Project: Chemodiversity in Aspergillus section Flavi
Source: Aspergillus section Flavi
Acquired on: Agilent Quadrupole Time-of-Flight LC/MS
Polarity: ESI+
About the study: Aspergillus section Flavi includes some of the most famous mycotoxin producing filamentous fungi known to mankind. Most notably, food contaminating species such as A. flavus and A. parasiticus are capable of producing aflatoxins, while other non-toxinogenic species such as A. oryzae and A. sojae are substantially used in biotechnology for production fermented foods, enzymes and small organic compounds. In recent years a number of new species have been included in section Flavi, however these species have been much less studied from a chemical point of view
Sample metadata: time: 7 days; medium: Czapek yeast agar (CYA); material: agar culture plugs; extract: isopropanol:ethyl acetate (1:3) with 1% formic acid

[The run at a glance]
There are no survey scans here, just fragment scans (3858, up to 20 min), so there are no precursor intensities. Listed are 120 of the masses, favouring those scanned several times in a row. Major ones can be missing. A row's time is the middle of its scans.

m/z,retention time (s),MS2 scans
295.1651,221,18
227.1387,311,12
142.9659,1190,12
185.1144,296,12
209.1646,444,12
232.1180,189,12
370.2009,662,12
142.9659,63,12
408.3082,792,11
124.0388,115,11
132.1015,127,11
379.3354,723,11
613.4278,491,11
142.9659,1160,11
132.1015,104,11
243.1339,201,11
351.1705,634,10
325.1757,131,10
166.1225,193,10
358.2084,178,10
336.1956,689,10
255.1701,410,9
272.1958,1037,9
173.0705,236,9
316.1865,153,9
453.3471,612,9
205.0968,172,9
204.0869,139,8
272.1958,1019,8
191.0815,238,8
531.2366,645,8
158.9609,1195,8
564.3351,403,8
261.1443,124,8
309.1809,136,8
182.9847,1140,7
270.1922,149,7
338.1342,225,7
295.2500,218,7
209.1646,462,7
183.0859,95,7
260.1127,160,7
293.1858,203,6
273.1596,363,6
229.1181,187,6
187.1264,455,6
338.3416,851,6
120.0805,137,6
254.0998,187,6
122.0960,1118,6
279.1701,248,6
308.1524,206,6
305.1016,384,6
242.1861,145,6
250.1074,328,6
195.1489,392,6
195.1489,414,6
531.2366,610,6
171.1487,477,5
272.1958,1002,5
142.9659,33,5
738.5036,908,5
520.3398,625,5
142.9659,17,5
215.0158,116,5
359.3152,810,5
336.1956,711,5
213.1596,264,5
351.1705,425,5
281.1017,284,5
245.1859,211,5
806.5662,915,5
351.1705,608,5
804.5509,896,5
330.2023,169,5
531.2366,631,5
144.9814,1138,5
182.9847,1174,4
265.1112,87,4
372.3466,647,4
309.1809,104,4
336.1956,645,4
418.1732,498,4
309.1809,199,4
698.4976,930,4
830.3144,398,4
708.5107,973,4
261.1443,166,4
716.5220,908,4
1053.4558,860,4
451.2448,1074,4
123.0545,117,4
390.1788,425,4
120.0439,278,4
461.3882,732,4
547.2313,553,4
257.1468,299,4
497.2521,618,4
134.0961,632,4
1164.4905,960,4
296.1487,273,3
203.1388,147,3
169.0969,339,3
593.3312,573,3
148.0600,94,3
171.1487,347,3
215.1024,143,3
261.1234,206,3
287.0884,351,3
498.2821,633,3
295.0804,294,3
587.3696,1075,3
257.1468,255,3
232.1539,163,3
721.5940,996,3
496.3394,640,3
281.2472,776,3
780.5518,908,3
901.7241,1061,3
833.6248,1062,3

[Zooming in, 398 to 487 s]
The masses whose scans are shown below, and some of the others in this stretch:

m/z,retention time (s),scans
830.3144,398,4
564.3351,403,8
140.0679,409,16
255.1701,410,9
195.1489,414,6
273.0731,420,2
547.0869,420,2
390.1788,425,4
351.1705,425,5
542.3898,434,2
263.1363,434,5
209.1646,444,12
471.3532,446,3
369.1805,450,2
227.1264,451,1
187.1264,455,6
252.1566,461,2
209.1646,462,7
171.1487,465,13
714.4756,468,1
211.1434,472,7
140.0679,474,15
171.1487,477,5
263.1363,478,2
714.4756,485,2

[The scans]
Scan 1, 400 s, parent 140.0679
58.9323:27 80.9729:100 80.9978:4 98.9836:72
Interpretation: Ion formula probably C5H11NNaO2+. A better scan would help confirm this. Much of the strong signal is not assigned to this ion.

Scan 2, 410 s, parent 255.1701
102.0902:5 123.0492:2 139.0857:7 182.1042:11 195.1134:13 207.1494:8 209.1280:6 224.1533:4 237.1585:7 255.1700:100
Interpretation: Ion formula probably C13H23N2O3+.
Peak formulas, by exact mass:
  255.1700 C13H23N2O3+ (precursor)
  237.1585 C13H21N2O2+ loss of H2O
  209.1280 C11H17N2O2+ loss of C2H6O
  207.1494 C12H19N2O+ loss of CH4O2
  195.1134 C10H15N2O2+ loss of C3H8O
  182.1042 C9H14N2O2+•
  139.0857 C7H11N2O+
  102.0902 C5H12NO+

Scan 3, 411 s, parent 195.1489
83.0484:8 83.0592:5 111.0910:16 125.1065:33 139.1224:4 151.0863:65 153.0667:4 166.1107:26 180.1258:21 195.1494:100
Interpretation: The ion is C11H19N2O+.
Peak formulas, by exact mass:
  195.1494 C11H19N2O+ (precursor)
  180.1258 C10H16N2O+•
  166.1107 C9H14N2O+•
  151.0863 C8H11N2O+ loss of C3H8
  139.1224 C8H15N2+ loss of C3H4O
  125.1065 C7H13N2+ loss of C4H6O
  111.0910 C6H11N2+ loss of C5H8O
  83.0592 C4H7N2+
  83.0484 C5H7O+

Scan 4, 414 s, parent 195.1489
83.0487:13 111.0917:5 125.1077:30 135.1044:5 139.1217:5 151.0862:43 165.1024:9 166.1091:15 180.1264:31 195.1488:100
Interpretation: The ion is C11H19N2O+.
Peak formulas, by exact mass:
  195.1488 C11H19N2O+ (precursor)
  180.1264 C10H16N2O+•
  166.1091 C9H14N2O+•
  165.1024 C9H13N2O+ loss of C2H6
  151.0862 C8H11N2O+ loss of C3H8
  139.1217 C8H15N2+ loss of C3H4O
  135.1044 C9H13N+•
  125.1077 C7H13N2+ loss of C4H6O
  111.0917 C6H11N2+ loss of C5H8O
  83.0487 C5H7O+

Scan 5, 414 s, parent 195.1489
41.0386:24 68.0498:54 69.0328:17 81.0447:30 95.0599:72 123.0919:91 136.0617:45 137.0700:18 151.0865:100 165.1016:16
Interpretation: The ion is C11H19N2O+.
Peak formulas, by exact mass:
  165.1016 C9H13N2O+ loss of C2H6
  151.0865 C8H11N2O+ loss of C3H8
  137.0700 C7H9N2O+ loss of C4H10
  123.0919 C7H11N2+ loss of C4H8O
  95.0599 C5H7N2+
  81.0447 C4H5N2+
  69.0328 C4H5O+
  68.0498 C4H6N+
  41.0386 C3H5+

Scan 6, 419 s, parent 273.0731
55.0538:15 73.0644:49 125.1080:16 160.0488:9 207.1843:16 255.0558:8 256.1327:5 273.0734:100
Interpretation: Low-mass fragments fit 55.0538 C4H7+.

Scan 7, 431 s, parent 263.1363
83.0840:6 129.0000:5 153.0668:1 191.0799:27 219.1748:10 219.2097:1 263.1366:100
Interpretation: C12H20N2NaO3+; most likely C12H20N2O3 as [M+Na]+. No structure assigned.

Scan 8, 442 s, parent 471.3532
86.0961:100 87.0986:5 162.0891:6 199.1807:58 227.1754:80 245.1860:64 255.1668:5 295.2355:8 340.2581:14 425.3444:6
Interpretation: C24H47N4O5+; most likely C24H46N4O5 as [M+H]+. No structure assigned.
Peak formulas, by exact mass:
  340.2581 C18H34N3O3+
  295.2355 C17H31N2O2+
  255.1668 C8H23N4O5+
  245.1860 C12H25N2O3+
  227.1754 C12H23N2O2+
  199.1807 C11H23N2O+
  86.0961 C5H12N+

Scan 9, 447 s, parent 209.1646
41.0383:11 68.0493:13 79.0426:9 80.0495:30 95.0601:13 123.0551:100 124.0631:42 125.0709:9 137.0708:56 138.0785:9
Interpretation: C12H21N2O+; most likely C12H20N2O as [M+H]+. No structure assigned.
Possible structures for C12H20N2O [M+H]+ (probability):
  0.23 Flavacol, CC(C)Cc1cnc(CC(C)C)c(=O)[nH]1
  0.05 Deoxyaspergillic acid, CCC(C)c1cnc(CC(C)C)c(=O)[nH]1
  0.72 other
Peak formulas, by exact mass:
  137.0708 C7H9N2O+ loss of C5H12
  125.0709 C6H9N2O+ loss of C6H12
  124.0631 C6H8N2O+•
  123.0551 C6H7N2O+ loss of C6H14
  95.0601 C5H7N2+
  80.0495 C5H6N+
  68.0493 C4H6N+
  41.0383 C3H5+

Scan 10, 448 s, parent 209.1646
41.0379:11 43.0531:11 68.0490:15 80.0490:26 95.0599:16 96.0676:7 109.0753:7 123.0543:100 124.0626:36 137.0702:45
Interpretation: C12H21N2O+; most likely C12H20N2O as [M+H]+. No structure assigned.
Possible structures for C12H20N2O [M+H]+ (probability):
  0.23 Flavacol, CC(C)Cc1cnc(CC(C)C)c(=O)[nH]1
  0.05 Deoxyaspergillic acid, CCC(C)c1cnc(CC(C)C)c(=O)[nH]1
  0.72 other
Peak formulas, by exact mass:
  137.0702 C7H9N2O+ loss of C5H12
  124.0626 C6H8N2O+•
  123.0543 C6H7N2O+ loss of C6H14
  109.0753 C6H9N2+
  95.0599 C5H7N2+
  80.0490 C5H6N+
  68.0490 C4H6N+
  43.0531 C3H7+
  41.0379 C3H5+

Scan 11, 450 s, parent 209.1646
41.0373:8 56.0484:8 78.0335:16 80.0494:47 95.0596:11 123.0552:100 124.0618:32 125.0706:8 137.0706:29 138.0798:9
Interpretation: C12H21N2O+; most likely C12H20N2O as [M+H]+. No structure assigned.
Possible structures for C12H20N2O [M+H]+ (probability):
  0.23 Flavacol, CC(C)Cc1cnc(CC(C)C)c(=O)[nH]1
  0.05 Deoxyaspergillic acid, CCC(C)c1cnc(CC(C)C)c(=O)[nH]1
  0.72 other
Peak formulas, by exact mass:
  137.0706 C7H9N2O+ loss of C5H12
  125.0706 C6H9N2O+ loss of C6H12
  124.0618 C6H8N2O+•
  123.0552 C6H7N2O+ loss of C6H14
  95.0596 C5H7N2+
  80.0494 C5H6N+
  78.0335 C5H4N+
  56.0484 C3H6N+

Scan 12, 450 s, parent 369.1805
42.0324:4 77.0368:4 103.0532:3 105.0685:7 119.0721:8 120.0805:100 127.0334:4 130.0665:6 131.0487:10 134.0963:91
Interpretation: C21H25N2O4+; most likely C21H24N2O4 as [M+H]+. No structure assigned.
Possible structures for C21H24N2O4 [M+H]+ (probability):
  0.11 CC(=O)NC(Cc1ccccc1)C(=O)N(C)C(Cc1ccccc1)C(=O)O (in silico)
  0.89 other
Peak formulas, by exact mass:
  134.0963 C9H12N+
  131.0487 C9H7O+
  120.0805 C8H10N+
  105.0685 C8H9+

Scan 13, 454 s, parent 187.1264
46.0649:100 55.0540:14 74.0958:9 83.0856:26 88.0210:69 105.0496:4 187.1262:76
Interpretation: [M+H]+ of C9H18N2S, probably 3-cyclohexyl-1,1-dimethylthiourea, CN(C)C(=S)NC1CCCCC1.
Possible structures for C9H18N2S [M+H]+ (probability):
  0.79 3-cyclohexyl-1,1-dimethylthiourea, CN(C)C(=S)NC1CCCCC1
  0.21 other
Peak formulas, by exact mass:
  187.1262 C9H19N2S+ (precursor)
  88.0210 C3H6NS+ loss of C6H13N
  83.0856 C6H11+
  74.0958 C4H12N+
  55.0540 C4H7+
  46.0649 C2H8N+

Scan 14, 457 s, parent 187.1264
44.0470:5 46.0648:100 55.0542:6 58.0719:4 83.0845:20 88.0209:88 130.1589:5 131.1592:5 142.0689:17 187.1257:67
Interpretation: [M+H]+ of C9H18N2S, probably 3-cyclohexyl-1,1-dimethylthiourea, CN(C)C(=S)NC1CCCCC1.
Possible structures for C9H18N2S [M+H]+ (probability):
  0.78 3-cyclohexyl-1,1-dimethylthiourea, CN(C)C(=S)NC1CCCCC1
  0.22 other
Peak formulas, by exact mass:
  187.1257 C9H19N2S+ (precursor)
  142.0689 C7H12NS+ loss of C2H7N
  88.0209 C3H6NS+ loss of C6H13N
  83.0845 C6H11+
  55.0542 C4H7+
  46.0648 C2H8N+

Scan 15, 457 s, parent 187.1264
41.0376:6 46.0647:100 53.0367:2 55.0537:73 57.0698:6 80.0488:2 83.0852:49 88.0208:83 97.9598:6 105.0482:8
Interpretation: [M+H]+ of C9H18N2S, probably 3-cyclohexyl-1,1-dimethylthiourea, CN(C)C(=S)NC1CCCCC1.
Possible structures for C9H18N2S [M+H]+ (probability):
  0.78 3-cyclohexyl-1,1-dimethylthiourea, CN(C)C(=S)NC1CCCCC1
  0.22 other
Peak formulas, by exact mass:
  105.0482 C3H9N2S+ loss of C6H10
  88.0208 C3H6NS+ loss of C6H13N
  83.0852 C6H11+
  57.0698 C4H9+
  55.0537 C4H7+
  46.0647 C2H8N+
  41.0376 C3H5+

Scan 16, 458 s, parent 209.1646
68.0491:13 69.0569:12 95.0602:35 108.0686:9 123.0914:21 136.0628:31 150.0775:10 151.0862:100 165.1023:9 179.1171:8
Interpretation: C12H21N2O+; most likely C12H20N2O as [M+H]+. No structure assigned.
Possible structures for C12H20N2O [M+H]+ (probability):
  0.13 5-Isobutyl-2-isopropyl-3-methoxypyrazine, COc1nc(CC(C)C)cnc1C(C)C
  0.08 Deoxyaspergillic acid, CCC(C)c1cnc(CC(C)C)c(=O)[nH]1
  0.08 5-sec-Butyl-2-isopropyl-3-methoxypyrazine, CCC(C)c1cnc(C(C)C)c(OC)n1
  0.07 3,6-Di-sec-butyl-2(1H)-pyrazinone, CCC(C)c1cnc(C(C)CC)c(=O)[nH]1
  0.64 other
Peak formulas, by exact mass:
  179.1171 C10H15N2O+ loss of C2H6
  165.1023 C9H13N2O+ loss of C3H8
  151.0862 C8H11N2O+ loss of C4H10
  123.0914 C7H11N2+ loss of C5H10O
  95.0602 C5H7N2+
  68.0491 C4H6N+

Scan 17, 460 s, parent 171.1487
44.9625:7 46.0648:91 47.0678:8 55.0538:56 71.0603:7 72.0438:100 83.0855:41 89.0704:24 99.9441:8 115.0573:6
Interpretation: [M+H]+ of C9H18N2O, probably 3-Cyclohexyl-1,1-dimethylurea, CN(C)C(=O)NC1CCCCC1.
Possible structures for C9H18N2O [M+H]+ (probability):
  0.73 3-Cyclohexyl-1,1-dimethylurea, CN(C)C(=O)NC1CCCCC1
  0.27 other
Peak formulas, by exact mass:
  89.0704 C3H9N2O+ loss of C6H10
  83.0855 C6H11+ loss of C3H8N2O
  72.0438 C3H6NO+ loss of C6H13N
  71.0603 C3H7N2+
  55.0538 C4H7+
  46.0648 C2H8N+

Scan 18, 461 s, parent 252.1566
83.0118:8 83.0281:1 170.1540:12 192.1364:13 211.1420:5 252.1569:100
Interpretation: The ion is C12H23NNaO3+.
Peak formulas, by exact mass:
  252.1569 C12H23NNaO3+ (precursor)
  192.1364 C10H19NNaO+ loss of C2H4O2
  170.1540 C10H20NO+ loss of C2H3NaO2
  83.0118 C4H3O2+

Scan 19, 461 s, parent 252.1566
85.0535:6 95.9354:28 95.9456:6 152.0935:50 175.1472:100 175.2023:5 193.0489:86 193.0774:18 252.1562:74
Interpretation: Ion formula probably C12H23NNaO3+. A better scan would help confirm this. Much of the strong signal is not assigned to this ion.

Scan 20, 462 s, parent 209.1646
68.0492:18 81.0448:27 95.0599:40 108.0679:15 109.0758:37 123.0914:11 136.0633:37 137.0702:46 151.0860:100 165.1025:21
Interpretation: C12H21N2O+; most likely C12H20N2O as [M+H]+. No structure assigned.
Possible structures for C12H20N2O [M+H]+ (probability):
  0.13 5-Isobutyl-2-isopropyl-3-methoxypyrazine, COc1nc(CC(C)C)cnc1C(C)C
  0.08 Deoxyaspergillic acid, CCC(C)c1cnc(CC(C)C)c(=O)[nH]1
  0.08 5-sec-Butyl-2-isopropyl-3-methoxypyrazine, CCC(C)c1cnc(C(C)C)c(OC)n1
  0.07 3,6-Di-sec-butyl-2(1H)-pyrazinone, CCC(C)c1cnc(C(C)CC)c(=O)[nH]1
  0.64 other
Peak formulas, by exact mass:
  165.1025 C9H13N2O+ loss of C3H8
  151.0860 C8H11N2O+ loss of C4H10
  137.0702 C7H9N2O+ loss of C5H12
  123.0914 C7H11N2+ loss of C5H10O
  109.0758 C6H9N2+
  108.0679 C6H8N2+•
  95.0599 C5H7N2+
  81.0448 C4H5N2+
  68.0492 C4H6N+

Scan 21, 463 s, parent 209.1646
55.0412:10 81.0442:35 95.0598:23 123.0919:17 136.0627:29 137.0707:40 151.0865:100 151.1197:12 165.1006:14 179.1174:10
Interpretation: C12H21N2O+; most likely C12H20N2O as [M+H]+. No structure assigned.
Possible structures for C12H20N2O [M+H]+ (probability):
  0.13 5-Isobutyl-2-isopropyl-3-methoxypyrazine, COc1nc(CC(C)C)cnc1C(C)C
  0.08 Deoxyaspergillic acid, CCC(C)c1cnc(CC(C)C)c(=O)[nH]1
  0.08 5-sec-Butyl-2-isopropyl-3-methoxypyrazine, CCC(C)c1cnc(C(C)C)c(OC)n1
  0.07 3,6-Di-sec-butyl-2(1H)-pyrazinone, CCC(C)c1cnc(C(C)CC)c(=O)[nH]1
  0.64 other
Peak formulas, by exact mass:
  179.1174 C10H15N2O+ loss of C2H6
  151.0865 C8H11N2O+ loss of C4H10
  137.0707 C7H9N2O+ loss of C5H12
  123.0919 C7H11N2+ loss of C5H10O
  95.0598 C5H7N2+
  81.0442 C4H5N2+

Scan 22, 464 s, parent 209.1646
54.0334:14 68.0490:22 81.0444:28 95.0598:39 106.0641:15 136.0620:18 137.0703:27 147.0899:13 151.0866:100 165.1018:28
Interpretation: C12H21N2O+; most likely C12H20N2O as [M+H]+. No structure assigned.
Possible structures for C12H20N2O [M+H]+ (probability):
  0.13 5-Isobutyl-2-isopropyl-3-methoxypyrazine, COc1nc(CC(C)C)cnc1C(C)C
  0.08 Deoxyaspergillic acid, CCC(C)c1cnc(CC(C)C)c(=O)[nH]1
  0.08 5-sec-Butyl-2-isopropyl-3-methoxypyrazine, CCC(C)c1cnc(C(C)C)c(OC)n1
  0.07 3,6-Di-sec-butyl-2(1H)-pyrazinone, CCC(C)c1cnc(C(C)CC)c(=O)[nH]1
  0.64 other
Peak formulas, by exact mass:
  165.1018 C9H13N2O+ loss of C3H8
  151.0866 C8H11N2O+ loss of C4H10
  137.0703 C7H9N2O+ loss of C5H12
  106.0641 C7H8N+
  95.0598 C5H7N2+
  81.0444 C4H5N2+
  68.0490 C4H6N+
  54.0334 C3H4N+

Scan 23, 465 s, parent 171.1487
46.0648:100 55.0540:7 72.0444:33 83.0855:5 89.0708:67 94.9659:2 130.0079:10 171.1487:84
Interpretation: [M+H]+ of C9H18N2O, probably 3-Cyclohexyl-1,1-dimethylurea, CN(C)C(=O)NC1CCCCC1.
Possible structures for C9H18N2O [M+H]+ (probability):
  0.73 3-Cyclohexyl-1,1-dimethylurea, CN(C)C(=O)NC1CCCCC1
  0.27 other
Peak formulas, by exact mass:
  171.1487 C9H19N2O+ (precursor)
  89.0708 C3H9N2O+ loss of C6H10
  83.0855 C6H11+ loss of C3H8N2O
  72.0444 C3H6NO+ loss of C6H13N
  55.0540 C4H7+
  46.0648 C2H8N+

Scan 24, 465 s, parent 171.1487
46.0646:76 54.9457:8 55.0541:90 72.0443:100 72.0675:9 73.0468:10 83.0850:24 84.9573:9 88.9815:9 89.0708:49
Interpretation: [M+H]+ of C9H18N2O, probably 3-Cyclohexyl-1,1-dimethylurea, CN(C)C(=O)NC1CCCCC1.
Possible structures for C9H18N2O [M+H]+ (probability):
  0.73 3-Cyclohexyl-1,1-dimethylurea, CN(C)C(=O)NC1CCCCC1
  0.27 other
Peak formulas, by exact mass:
  89.0708 C3H9N2O+ loss of C6H10
  83.0850 C6H11+ loss of C3H8N2O
  72.0443 C3H6NO+ loss of C6H13N
  55.0541 C4H7+
  46.0646 C2H8N+

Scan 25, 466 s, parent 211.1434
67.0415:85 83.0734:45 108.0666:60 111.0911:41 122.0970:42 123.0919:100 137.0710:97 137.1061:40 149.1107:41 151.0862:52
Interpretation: C11H19N2O2+; most likely C11H18N2O2 as [M+H]+. No structure assigned.
Peak formulas, by exact mass:
  151.0862 C8H11N2O+ loss of C3H8O
  137.1061 C8H13N2+ loss of C3H6O2
  137.0710 C7H9N2O+ loss of C4H10O
  123.0919 C7H11N2+ loss of C4H8O2
  122.0970 C8H12N+ loss of C3H7NO2
  111.0911 C6H11N2+

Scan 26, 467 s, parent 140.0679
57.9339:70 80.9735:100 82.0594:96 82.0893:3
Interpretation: Ion formula probably C5H11NNaO2+. A better scan would help confirm this. Much of the strong signal is not assigned to this ion.

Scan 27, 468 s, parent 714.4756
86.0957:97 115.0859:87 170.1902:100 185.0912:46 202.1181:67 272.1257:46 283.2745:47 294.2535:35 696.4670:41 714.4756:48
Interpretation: Neutral losses: H2O to 696.4670. Low-mass fragments fit 170.1902 C11H24N+, 115.0859 C5H11N2O+, 86.0957 C5H12N+. Possible markers: 86.0957 (leucine or isoleucine immonium). Formula candidates: C37H65N5NaO7+, score 0.11.

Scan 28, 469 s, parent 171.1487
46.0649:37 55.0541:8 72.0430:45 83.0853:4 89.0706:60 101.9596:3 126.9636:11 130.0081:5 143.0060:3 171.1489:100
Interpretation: [M+H]+ of C9H18N2O, probably 3-Cyclohexyl-1,1-dimethylurea, CN(C)C(=O)NC1CCCCC1. Likely class: Organic carbonic acids and derivatives.
Possible structures for C9H18N2O [M+H]+ (probability):
  0.73 3-Cyclohexyl-1,1-dimethylurea, CN(C)C(=O)NC1CCCCC1
  0.27 other
Peak formulas, by exact mass:
  171.1489 C9H19N2O+ (precursor)
  89.0706 C3H9N2O+ loss of C6H10
  83.0853 C6H11+ loss of C3H8N2O
  55.0541 C4H7+
  46.0649 C2H8N+

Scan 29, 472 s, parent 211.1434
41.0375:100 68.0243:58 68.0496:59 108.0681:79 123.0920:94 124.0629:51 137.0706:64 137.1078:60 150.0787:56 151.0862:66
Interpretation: C11H19N2O2+; most likely C11H18N2O2 as [M+H]+. No structure assigned.
Possible structures for C11H18N2O2 [M+H]+ (probability):
  0.15 3-butan-2-yl-1-hydroxy-6-propan-2-ylpyrazin-2-one, CCC(C)c1ncc(C(C)C)n(O)c1=O
  0.04 1-(3-ethyl-1-methylpyrazol-5-yl)-4-methoxybutan-2-one, CCc1cc(CC(=O)CCOC)n(C)n1
  0.81 other
Peak formulas, by exact mass:
  151.0862 C8H11N2O+ loss of C3H8O
  150.0787 C8H10N2O+•
  137.1078 C8H13N2+ loss of C3H6O2
  137.0706 C7H9N2O+ loss of C4H10O
  124.0629 C6H8N2O+•
  123.0920 C7H11N2+ loss of C4H8O2
  108.0681 C6H8N2+•
  68.0496 C4H6N+
  41.0375 C3H5+

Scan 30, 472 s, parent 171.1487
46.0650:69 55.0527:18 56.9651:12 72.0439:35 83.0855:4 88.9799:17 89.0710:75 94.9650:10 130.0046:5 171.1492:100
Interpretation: [M+H]+ of C9H18N2O, probably 3-Cyclohexyl-1,1-dimethylurea, CN(C)C(=O)NC1CCCCC1.
Possible structures for C9H18N2O [M+H]+ (probability):
  0.72 3-Cyclohexyl-1,1-dimethylurea, CN(C)C(=O)NC1CCCCC1
  0.28 other
Peak formulas, by exact mass:
  171.1492 C9H19N2O+ (precursor)
  89.0710 C3H9N2O+ loss of C6H10
  83.0855 C6H11+ loss of C3H8N2O
  72.0439 C3H6NO+ loss of C6H13N
  46.0650 C2H8N+

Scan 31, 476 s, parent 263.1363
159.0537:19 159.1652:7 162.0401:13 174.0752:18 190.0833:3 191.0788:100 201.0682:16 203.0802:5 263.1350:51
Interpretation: Ion formula probably C12H20N2NaO3+.
Possible structures for C12H20N2O3 [M+Na]+ (probability):
  0.10 CCC(C)(O)c1cnc(CC(C)C)c(=O)n1O
  0.90 other
Peak formulas, by exact mass:
  263.1350 C12H20N2NaO3+ (precursor)
  191.0788 C8H12N2NaO2+ loss of C4H8O
  174.0752 C8H11N2NaO+•
  162.0401 C6H7N2NaO2+•

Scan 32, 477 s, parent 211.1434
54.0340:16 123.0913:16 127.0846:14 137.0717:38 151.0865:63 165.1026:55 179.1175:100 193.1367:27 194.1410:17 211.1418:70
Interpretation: Neutral losses: CH4O to 179.1175, C2H6O to 165.1026. Formula candidates: C11H19N2O2+, score 0.89. Under C11H19N2O2+: fragment formulas: 179.1175 C10H15N2O+, 165.1026 C9H13N2O+, 151.0865 C8H11N2O+, 123.0913 C7H11N2+, 54.0340 C3H4N+.

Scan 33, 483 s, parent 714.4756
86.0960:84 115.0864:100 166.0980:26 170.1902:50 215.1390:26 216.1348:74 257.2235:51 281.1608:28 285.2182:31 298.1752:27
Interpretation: Low-mass fragments fit 170.1902 C11H24N+, 115.0864 C5H11N2O+, 86.0960 C5H12N+. Possible markers: 86.0960 (leucine or isoleucine immonium).

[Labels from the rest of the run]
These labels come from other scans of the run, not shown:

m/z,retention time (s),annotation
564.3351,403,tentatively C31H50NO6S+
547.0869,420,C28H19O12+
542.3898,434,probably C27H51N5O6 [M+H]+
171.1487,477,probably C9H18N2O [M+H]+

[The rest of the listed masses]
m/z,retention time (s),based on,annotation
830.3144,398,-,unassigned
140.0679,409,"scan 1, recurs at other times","tentatively C5H11NNaO2+ (the spectrum may be mixed) (perhaps background, or a peak's tail)"
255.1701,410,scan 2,tentatively C13H23N2O3+
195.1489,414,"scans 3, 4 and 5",C11H19N2O+
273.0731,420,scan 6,unassigned
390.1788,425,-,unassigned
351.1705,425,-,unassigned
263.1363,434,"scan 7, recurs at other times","probably C12H20N2O3 [M+Na]+ (perhaps background, or a peak's tail)"
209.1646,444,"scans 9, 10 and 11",probably C12H20N2O [M+H]+
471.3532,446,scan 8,probably C24H46N4O5 [M+H]+
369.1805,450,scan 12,probably C21H24N2O4 [M+H]+
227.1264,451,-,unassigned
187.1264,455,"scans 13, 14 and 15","likely 3-cyclohexyl-1,1-dimethylthiourea, C9H18N2S [M+H]+"
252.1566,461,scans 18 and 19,C12H23NNaO3+
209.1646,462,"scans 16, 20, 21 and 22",probably C12H20N2O [M+H]+
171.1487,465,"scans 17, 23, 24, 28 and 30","likely 3-Cyclohexyl-1,1-dimethylurea, C9H18N2O [M+H]+"
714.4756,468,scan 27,unassigned
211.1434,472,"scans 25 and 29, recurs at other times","probably C11H18N2O2 [M+H]+ (perhaps background, or a peak's tail)"
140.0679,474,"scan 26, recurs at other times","tentatively C5H11NNaO2+ (the spectrum may be mixed) (perhaps background, or a peak's tail)"
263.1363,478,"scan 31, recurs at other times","tentatively C12H20N2NaO3+ (perhaps background, or a peak's tail)"
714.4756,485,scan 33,unassigned